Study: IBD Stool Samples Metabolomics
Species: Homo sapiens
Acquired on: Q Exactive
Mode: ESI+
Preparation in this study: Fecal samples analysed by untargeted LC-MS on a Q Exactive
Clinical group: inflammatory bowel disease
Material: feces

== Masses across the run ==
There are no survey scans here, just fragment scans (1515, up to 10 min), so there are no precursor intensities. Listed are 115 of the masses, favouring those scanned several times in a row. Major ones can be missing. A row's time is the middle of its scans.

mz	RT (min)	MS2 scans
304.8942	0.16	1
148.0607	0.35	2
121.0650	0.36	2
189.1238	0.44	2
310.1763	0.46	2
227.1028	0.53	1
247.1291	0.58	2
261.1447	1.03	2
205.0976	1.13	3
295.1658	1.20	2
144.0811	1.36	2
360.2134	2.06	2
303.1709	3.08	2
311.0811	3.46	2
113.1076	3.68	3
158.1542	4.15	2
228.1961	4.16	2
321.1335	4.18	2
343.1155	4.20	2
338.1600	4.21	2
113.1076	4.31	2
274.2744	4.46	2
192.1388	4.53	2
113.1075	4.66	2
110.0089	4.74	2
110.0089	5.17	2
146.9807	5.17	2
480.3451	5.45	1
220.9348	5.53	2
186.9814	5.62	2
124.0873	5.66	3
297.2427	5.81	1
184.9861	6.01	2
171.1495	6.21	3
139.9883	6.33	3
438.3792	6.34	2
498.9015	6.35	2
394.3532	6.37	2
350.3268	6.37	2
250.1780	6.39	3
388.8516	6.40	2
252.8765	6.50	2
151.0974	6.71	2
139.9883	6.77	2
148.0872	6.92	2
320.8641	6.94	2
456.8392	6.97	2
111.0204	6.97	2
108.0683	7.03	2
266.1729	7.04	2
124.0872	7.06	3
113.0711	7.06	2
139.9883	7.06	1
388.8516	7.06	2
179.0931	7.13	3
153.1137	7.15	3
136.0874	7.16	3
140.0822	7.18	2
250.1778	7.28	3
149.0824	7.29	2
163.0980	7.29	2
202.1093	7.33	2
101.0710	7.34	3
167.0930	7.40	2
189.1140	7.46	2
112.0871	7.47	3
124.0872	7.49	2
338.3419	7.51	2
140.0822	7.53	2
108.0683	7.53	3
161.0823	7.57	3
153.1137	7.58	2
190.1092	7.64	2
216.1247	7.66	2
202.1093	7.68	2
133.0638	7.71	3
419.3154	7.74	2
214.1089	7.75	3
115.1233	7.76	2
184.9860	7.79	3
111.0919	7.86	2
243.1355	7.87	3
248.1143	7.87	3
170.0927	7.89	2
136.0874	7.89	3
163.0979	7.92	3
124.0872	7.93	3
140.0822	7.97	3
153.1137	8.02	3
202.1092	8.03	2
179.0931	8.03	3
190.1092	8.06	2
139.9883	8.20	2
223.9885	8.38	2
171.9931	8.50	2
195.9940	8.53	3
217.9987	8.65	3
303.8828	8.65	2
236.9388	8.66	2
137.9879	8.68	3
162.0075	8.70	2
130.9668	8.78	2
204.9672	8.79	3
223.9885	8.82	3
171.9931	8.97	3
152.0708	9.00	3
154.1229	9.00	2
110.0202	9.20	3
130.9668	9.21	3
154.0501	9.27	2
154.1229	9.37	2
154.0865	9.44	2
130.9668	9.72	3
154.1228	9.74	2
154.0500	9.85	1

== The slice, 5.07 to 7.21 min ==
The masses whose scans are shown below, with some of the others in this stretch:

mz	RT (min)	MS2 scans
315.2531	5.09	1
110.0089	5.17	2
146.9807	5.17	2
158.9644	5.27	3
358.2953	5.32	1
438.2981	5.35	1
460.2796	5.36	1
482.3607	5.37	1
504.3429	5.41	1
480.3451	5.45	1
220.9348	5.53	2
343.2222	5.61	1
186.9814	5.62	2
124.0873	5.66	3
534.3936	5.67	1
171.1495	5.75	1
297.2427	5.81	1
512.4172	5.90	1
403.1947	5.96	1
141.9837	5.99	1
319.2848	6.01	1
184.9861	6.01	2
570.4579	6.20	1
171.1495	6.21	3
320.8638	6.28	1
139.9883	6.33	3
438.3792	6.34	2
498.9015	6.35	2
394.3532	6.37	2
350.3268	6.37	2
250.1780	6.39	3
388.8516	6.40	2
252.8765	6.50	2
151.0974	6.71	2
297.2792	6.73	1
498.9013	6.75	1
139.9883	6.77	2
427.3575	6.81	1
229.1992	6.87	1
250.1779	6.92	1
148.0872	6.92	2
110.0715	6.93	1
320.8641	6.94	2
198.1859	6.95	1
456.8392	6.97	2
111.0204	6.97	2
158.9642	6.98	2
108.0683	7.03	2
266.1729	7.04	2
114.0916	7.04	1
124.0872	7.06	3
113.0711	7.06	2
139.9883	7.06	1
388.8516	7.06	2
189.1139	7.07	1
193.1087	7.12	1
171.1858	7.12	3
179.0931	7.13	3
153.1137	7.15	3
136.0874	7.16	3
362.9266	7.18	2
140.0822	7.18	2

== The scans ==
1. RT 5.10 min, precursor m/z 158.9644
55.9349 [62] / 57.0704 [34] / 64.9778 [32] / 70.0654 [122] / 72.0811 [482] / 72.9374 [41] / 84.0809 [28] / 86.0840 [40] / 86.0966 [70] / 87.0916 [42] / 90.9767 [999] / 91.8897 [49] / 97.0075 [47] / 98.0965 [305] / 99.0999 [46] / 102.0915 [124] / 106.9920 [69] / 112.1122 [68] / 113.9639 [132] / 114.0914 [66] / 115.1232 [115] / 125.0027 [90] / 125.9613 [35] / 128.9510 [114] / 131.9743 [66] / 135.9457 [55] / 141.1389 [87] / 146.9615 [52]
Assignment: No annotation.

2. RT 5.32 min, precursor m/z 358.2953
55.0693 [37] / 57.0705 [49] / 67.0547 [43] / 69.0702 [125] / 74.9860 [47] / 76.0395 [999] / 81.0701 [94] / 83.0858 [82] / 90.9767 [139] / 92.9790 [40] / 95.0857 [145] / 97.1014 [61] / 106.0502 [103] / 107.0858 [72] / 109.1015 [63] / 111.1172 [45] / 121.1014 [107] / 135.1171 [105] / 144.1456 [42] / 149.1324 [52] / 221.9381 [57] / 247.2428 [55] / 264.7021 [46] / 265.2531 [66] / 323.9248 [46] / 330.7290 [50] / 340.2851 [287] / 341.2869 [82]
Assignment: Ion formula C20H40NO4+; adduct and structure open. Confidence 1.00. Class: Carboxylic acids and derivatives.
Annotated peaks: 57.0705 = C4H9+; 67.0547 = C5H7+; 69.0702 = C5H9+; 76.0395 = C2H6NO2+; 81.0701 = C6H9+; 83.0858 = C6H11+; 95.0857 = C7H11+; 97.1014 = C7H13+; 106.0502 = C3H8NO3+; 107.0858 = C8H11+; 109.1015 = C8H13+; 111.1172 = C8H15+; 121.1014 = C9H13+; 135.1171 = C10H15+; 149.1324 = C11H17+; 247.2428 = C18H31+; 265.2531 = C18H33O+ (C2H7NO3 lost); 340.2851 = C20H38NO3+ (H2O lost)

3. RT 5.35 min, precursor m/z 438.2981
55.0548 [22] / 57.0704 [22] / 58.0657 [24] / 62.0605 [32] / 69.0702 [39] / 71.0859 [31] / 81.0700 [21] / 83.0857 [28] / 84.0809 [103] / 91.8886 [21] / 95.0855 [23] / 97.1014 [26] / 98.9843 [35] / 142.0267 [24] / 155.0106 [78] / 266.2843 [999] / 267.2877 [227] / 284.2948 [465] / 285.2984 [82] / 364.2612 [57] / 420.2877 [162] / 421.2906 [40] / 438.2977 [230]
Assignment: Tentative: LPE O-16:1 (C21H44NO6P, [M+H]+). Double-bond position and branching are not determined. Belongs to ether lysophosphatidylethanolamine.
Annotated peaks: 81.0700 = C6H9+; 83.0857 = C6H11+; 84.0809 = C5H10N+; 95.0855 = C7H11+; 97.1014 = C7H13+; 98.9843 = H4O4P+; 142.0267 = C2H9NO4P+; 155.0106 = C3H8O5P+; 266.2843 = C18H36N+ (C3H9O6P lost); 284.2948 = C18H38NO+ (C3H7O5P lost); 364.2612 = C18H39NO4P+ (C3H6O2 lost); 420.2877 = C21H43NO5P+ (H2O lost); 438.2977 = C21H45NO6P+ (precursor)

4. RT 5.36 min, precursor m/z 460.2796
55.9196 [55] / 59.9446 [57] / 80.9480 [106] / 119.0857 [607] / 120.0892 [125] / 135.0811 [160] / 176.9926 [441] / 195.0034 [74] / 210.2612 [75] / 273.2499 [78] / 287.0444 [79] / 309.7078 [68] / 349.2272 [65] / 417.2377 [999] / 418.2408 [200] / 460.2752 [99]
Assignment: Comes out with scan 3, and the two masses fit one molecule, C21H44NO6P, as [M+H]+ there and [M+Na]+ here. So this ion is probably C21H44NNaO6P+.
Annotated peaks: 119.0857 = C9H11+; 135.0811 = C9H11O+; 176.9926 = C3H7NaO5P+; 195.0034 = C3H9NaO6P+; 417.2377 = C19H39NaO6P+ (C2H5N lost)

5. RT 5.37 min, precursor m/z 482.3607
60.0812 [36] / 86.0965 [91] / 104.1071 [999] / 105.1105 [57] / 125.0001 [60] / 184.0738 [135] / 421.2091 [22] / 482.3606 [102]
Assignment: C24H52NO6P, seen as [M+H]+: LPC O-16:0. Belongs to ether lysophosphatidylcholine.
Annotated peaks: 60.0812 = C3H10N+; 86.0965 = C5H12N+; 104.1071 = C5H14NO+; 125.0001 = C2H6O4P+; 184.0738 = C5H15NO4P+; 482.3606 = C24H53NO6P+ (precursor)

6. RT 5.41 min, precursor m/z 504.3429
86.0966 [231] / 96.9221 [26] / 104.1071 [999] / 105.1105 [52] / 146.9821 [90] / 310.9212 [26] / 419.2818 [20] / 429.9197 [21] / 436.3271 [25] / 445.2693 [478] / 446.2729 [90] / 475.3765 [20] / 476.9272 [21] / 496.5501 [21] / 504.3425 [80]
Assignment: Appears at about the same time as scan 5, and the two masses fit one molecule, C24H52NO6P, as [M+H]+ there and [M+Na]+ here. Tentatively the lipid LPC O-16:0 (C24H52NO6P, [M+Na]+). Confidence 0.58.
Annotated peaks: 86.0966 = C5H12N+; 104.1071 = C5H14NO+; 146.9821 = C2H5NaO4P+; 445.2693 = C21H43NaO6P+ (C3H9N lost); 504.3425 = C24H52NNaO6P+ (precursor)

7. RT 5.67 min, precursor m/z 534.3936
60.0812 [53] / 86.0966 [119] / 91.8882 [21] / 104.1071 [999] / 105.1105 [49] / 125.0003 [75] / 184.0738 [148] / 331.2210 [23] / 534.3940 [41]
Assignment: Likely the lipid LPC O-20:2 (C28H56NO6P, [M+H]+). Confidence 0.83.
Annotated peaks: 60.0812 = C3H10N+; 86.0966 = C5H12N+; 104.1071 = C5H14NO+; 125.0003 = C2H6O4P+; 184.0738 = C5H15NO4P+; 534.3940 = C28H57NO6P+ (precursor)

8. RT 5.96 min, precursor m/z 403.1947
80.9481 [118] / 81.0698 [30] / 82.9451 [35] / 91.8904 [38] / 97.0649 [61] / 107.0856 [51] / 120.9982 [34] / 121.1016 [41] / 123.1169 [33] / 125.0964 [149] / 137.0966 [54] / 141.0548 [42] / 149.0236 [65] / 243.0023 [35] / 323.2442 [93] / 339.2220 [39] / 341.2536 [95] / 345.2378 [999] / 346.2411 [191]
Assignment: Low-mass fragments fit 137.0966 C9H13O+, 125.0964 C8H13O+, 107.0856 C8H11+, 97.0649 C6H9O+.

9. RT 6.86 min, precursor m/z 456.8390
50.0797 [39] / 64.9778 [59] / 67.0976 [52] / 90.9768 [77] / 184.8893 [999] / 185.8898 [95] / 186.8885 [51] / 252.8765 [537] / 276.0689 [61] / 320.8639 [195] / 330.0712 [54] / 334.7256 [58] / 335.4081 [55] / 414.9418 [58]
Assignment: Likely inorganic or metal-containing ion. Confidence 0.80.

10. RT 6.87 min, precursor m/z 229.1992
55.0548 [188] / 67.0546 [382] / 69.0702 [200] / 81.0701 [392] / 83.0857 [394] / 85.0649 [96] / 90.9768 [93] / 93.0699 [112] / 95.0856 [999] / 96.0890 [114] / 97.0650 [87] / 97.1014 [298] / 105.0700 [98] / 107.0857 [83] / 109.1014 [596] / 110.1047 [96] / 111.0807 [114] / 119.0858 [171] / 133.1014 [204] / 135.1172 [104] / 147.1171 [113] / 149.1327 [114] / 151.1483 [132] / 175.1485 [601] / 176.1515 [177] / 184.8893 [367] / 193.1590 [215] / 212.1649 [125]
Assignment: C13H26NO2+; most likely C13H25NO2 as [M+H]+. No structure assigned. What was isolated is the M+1 isotope of that ion. Confidence 0.80.

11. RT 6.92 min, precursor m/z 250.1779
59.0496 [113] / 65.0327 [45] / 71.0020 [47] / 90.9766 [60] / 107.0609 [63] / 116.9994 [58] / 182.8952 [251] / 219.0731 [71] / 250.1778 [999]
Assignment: Ion formula C13H25NNaO2+; adduct and structure open. This ion alone may not settle the call.

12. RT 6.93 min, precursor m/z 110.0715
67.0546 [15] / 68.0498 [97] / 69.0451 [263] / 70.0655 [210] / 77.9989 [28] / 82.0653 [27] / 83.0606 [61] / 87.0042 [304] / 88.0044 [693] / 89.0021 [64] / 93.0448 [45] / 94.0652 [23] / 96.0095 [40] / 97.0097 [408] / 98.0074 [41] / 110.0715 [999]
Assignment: Ion formula C5H8N3+; adduct and structure open. This scan alone may not settle the call.

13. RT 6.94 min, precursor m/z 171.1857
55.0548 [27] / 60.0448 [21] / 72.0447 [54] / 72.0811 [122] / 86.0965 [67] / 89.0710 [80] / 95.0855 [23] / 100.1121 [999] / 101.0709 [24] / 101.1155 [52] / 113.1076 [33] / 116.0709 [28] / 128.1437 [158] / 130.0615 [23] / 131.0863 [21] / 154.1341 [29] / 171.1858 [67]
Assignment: C10H23N2+; most likely C10H22N2 as [M+H]+. No structure assigned. Confidence 0.88.
Annotated peaks: 72.0811 = C4H10N+ (C6H13N lost); 86.0965 = C5H12N+ (C5H11N lost); 100.1121 = C6H14N+ (C4H9N lost); 128.1437 = C8H18N+ (C2H5N lost); 171.1858 = C10H23N2+ (precursor)

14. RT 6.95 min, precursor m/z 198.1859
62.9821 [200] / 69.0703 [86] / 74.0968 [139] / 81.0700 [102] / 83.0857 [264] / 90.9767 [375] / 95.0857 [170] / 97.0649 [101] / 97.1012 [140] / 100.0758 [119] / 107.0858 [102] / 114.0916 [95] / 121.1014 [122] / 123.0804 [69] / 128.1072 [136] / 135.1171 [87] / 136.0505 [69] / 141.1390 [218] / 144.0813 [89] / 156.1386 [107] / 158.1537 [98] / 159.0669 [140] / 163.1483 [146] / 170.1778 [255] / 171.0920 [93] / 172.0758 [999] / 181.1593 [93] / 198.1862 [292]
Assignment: C12H24NO+; most likely C12H23NO as [M+H]+. No structure assigned. Much of the strong signal is not assigned to this ion.

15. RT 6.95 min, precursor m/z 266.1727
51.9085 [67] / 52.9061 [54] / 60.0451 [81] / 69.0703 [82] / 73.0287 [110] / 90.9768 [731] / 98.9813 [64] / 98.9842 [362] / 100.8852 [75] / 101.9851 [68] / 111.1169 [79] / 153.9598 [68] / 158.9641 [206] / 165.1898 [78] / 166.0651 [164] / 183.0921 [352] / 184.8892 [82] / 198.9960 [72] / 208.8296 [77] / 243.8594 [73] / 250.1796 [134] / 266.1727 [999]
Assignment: Best ion formula, uncertain: C13H25NNaO3+. This ion alone may not settle the call.

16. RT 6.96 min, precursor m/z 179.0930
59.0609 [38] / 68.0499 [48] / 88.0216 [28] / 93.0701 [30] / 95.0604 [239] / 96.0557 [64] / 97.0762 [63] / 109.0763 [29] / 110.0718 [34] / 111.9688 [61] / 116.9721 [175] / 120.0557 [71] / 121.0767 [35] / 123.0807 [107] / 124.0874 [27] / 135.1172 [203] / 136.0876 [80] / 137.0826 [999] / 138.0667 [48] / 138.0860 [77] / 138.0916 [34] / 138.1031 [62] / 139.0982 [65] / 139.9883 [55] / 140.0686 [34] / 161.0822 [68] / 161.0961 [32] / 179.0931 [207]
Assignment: Best ion formula, uncertain: C8H11N4O+. Confidence 0.79.
Annotated peaks: 68.0499 = C4H6N+ (C4H5N3O lost); 95.0604 = C5H7N2+ (C3H4N2O lost); 96.0557 = C4H6N3+ (C4H5NO lost); 97.0762 = C5H9N2+ (C3H2N2O lost); 120.0557 = C6H6N3+ (C2H5NO lost); 136.0876 = C7H10N3+ (HNCO lost); 137.0826 = C6H9N4+ (C2H2O lost); 138.0667 = C6H8N3O+ (C2H3N lost); 161.0822 = C8H9N4+ (H2O lost); 179.0931 = C8H11N4O+ (precursor)

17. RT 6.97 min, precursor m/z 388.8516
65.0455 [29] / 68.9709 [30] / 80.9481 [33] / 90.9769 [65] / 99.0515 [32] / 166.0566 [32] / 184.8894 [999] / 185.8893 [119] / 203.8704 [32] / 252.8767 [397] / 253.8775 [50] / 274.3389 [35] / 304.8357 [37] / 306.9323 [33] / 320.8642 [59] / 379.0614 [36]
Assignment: Likely inorganic or metal-containing ion. Confidence 0.80.

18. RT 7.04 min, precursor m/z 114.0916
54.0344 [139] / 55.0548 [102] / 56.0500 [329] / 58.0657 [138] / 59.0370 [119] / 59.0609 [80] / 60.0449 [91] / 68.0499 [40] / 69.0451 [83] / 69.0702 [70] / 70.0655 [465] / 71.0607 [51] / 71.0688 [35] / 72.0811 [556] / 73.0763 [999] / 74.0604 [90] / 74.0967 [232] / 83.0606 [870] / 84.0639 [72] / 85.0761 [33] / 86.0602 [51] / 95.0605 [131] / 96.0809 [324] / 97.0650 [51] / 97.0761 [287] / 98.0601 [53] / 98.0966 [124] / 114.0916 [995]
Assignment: C6H12NO+; most likely C6H11NO as [M+H]+. No structure assigned.

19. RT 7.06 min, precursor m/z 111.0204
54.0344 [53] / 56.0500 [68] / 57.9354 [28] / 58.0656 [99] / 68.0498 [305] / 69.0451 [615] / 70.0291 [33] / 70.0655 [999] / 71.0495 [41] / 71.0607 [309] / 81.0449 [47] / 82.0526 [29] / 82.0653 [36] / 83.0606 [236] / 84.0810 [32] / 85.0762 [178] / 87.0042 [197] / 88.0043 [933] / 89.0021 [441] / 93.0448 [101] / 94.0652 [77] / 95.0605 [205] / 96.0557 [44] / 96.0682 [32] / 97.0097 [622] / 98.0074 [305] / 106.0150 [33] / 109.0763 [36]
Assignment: No confident match or formula.

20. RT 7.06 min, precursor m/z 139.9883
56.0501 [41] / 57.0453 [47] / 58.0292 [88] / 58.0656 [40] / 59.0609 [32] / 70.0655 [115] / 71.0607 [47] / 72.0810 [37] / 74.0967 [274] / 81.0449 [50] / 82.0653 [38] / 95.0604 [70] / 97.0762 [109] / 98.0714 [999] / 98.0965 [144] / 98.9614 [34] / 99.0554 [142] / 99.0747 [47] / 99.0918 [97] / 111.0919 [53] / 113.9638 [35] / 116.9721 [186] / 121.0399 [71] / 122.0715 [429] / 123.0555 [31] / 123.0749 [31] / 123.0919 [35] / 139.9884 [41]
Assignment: Not annotated.

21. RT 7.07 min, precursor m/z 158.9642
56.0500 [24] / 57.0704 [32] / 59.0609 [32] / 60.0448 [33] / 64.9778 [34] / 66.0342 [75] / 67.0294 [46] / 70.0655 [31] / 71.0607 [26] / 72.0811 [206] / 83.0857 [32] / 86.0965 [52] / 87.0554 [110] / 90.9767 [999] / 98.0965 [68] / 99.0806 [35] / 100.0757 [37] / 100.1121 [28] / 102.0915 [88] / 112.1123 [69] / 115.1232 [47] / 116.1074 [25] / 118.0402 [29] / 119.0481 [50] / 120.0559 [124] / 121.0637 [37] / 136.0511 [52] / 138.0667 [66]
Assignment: No annotation.

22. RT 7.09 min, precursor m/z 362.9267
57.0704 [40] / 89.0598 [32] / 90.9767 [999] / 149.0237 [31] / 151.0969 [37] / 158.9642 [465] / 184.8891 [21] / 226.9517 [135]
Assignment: Likely salt cluster ion. Confidence 0.94.

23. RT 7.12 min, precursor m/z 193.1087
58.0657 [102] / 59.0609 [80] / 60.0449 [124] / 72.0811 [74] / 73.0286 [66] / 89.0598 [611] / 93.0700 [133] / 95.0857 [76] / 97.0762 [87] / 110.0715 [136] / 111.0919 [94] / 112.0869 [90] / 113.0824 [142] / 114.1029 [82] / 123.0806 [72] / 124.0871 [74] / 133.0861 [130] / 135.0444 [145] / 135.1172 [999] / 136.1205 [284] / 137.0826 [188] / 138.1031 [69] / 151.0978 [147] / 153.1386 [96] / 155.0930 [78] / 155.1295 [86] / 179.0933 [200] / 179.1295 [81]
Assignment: Mass differences fit C2H2O to 151.0978. Low-mass fragments fit 151.0978 C7H11N4+, 138.1031 C7H12N3+, 137.0826 C6H9N4+, 135.1172 C10H15+, 133.0861 C6H13O3+, 124.0871 C6H10N3+, 123.0806 C8H11O+, 114.1029 C5H12N3+, 113.0824 C4H9N4+, 112.0869 C5H10N3+, 111.0919 C6H11N2+, 110.0715 C5H8N3+, 97.0762 C5H9N2+, 89.0598 C4H9O2+, 73.0286 C3H5O2+, 72.0811 C4H10N+, 60.0449 C2H6NO+, 59.0609 C2H7N2+, 58.0657 C3H8N+. Often a marker: 89.0598 (polyethylene glycol unit); isomers are possible.

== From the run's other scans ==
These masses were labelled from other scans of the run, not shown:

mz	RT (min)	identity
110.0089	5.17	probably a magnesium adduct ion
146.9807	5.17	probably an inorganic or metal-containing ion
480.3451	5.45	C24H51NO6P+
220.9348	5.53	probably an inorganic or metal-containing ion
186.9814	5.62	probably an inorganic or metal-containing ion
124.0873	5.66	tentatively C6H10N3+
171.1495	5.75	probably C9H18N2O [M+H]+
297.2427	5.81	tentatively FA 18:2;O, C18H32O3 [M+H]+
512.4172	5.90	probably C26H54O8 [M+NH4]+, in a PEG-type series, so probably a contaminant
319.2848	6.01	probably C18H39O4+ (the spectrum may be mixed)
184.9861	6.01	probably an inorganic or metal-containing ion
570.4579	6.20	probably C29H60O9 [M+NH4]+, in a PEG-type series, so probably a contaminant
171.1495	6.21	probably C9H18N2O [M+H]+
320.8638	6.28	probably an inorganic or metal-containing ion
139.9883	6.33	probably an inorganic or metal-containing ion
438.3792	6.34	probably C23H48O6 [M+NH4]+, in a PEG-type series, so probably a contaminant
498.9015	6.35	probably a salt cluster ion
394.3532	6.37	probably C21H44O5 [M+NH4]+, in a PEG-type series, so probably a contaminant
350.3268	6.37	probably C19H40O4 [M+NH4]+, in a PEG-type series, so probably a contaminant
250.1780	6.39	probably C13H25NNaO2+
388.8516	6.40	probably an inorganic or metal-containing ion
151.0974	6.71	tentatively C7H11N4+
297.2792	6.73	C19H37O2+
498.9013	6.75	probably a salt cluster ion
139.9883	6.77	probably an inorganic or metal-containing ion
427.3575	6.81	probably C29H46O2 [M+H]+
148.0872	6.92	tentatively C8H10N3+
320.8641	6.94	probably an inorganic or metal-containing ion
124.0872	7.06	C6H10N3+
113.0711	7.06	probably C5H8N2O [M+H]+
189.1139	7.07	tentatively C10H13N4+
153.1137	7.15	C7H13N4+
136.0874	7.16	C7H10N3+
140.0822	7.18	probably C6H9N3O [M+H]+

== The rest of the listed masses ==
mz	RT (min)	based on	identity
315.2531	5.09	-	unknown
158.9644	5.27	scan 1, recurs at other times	unknown (perhaps background, or a peak's tail)
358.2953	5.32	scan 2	C20H40NO4+
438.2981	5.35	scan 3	tentatively LPE O-16:1 or an isomer, C21H44NO6P [M+H]+
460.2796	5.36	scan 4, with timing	probably [M+Na]+ of the molecule that gives 438.2981 (tentatively LPE O-16:1 or an isomer)
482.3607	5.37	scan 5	putatively LPC O-16:0, C24H52NO6P [M+H]+
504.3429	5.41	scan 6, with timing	probably [M+Na]+ of the molecule that gives 482.3607 (putatively LPC O-16:0)
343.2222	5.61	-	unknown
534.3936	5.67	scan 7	likely LPC O-20:2, C28H56NO6P [M+H]+
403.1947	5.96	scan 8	unknown
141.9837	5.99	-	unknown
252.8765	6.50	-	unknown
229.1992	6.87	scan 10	perhaps an isotope peak of C13H26NO2+
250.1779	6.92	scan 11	probably C13H25NNaO2+
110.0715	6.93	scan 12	probably C5H8N3+
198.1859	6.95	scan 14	probably C12H23NO [M+H]+ (the spectrum may be mixed)
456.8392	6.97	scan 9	probably an inorganic or metal-containing ion
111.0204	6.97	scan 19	unknown
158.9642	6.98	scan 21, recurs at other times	unknown (perhaps background, or a peak's tail)
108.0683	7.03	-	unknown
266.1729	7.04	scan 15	tentatively C13H25NNaO3+
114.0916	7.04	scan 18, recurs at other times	probably C6H11NO [M+H]+ (perhaps background, or a peak's tail)
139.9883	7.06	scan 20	unknown
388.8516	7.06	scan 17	probably an inorganic or metal-containing ion
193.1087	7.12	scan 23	unknown
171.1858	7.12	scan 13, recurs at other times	probably C10H22N2 [M+H]+ (perhaps background, or a peak's tail)
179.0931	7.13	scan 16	tentatively C8H11N4O+
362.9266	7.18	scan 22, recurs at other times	probably a salt cluster ion (perhaps background, or a peak's tail)

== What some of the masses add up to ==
- At 5.35 min, 2 masses probably come from one molecule, tentatively LPE O-16:1 or an isomer (C21H44NO6P): 438.2981 [M+H]+ and 460.2796 [M+Na]+.
- At 5.37 min, 2 masses probably come from one molecule, putatively LPC O-16:0 (C24H52NO6P): 482.3607 [M+H]+ and 504.3429 [M+Na]+.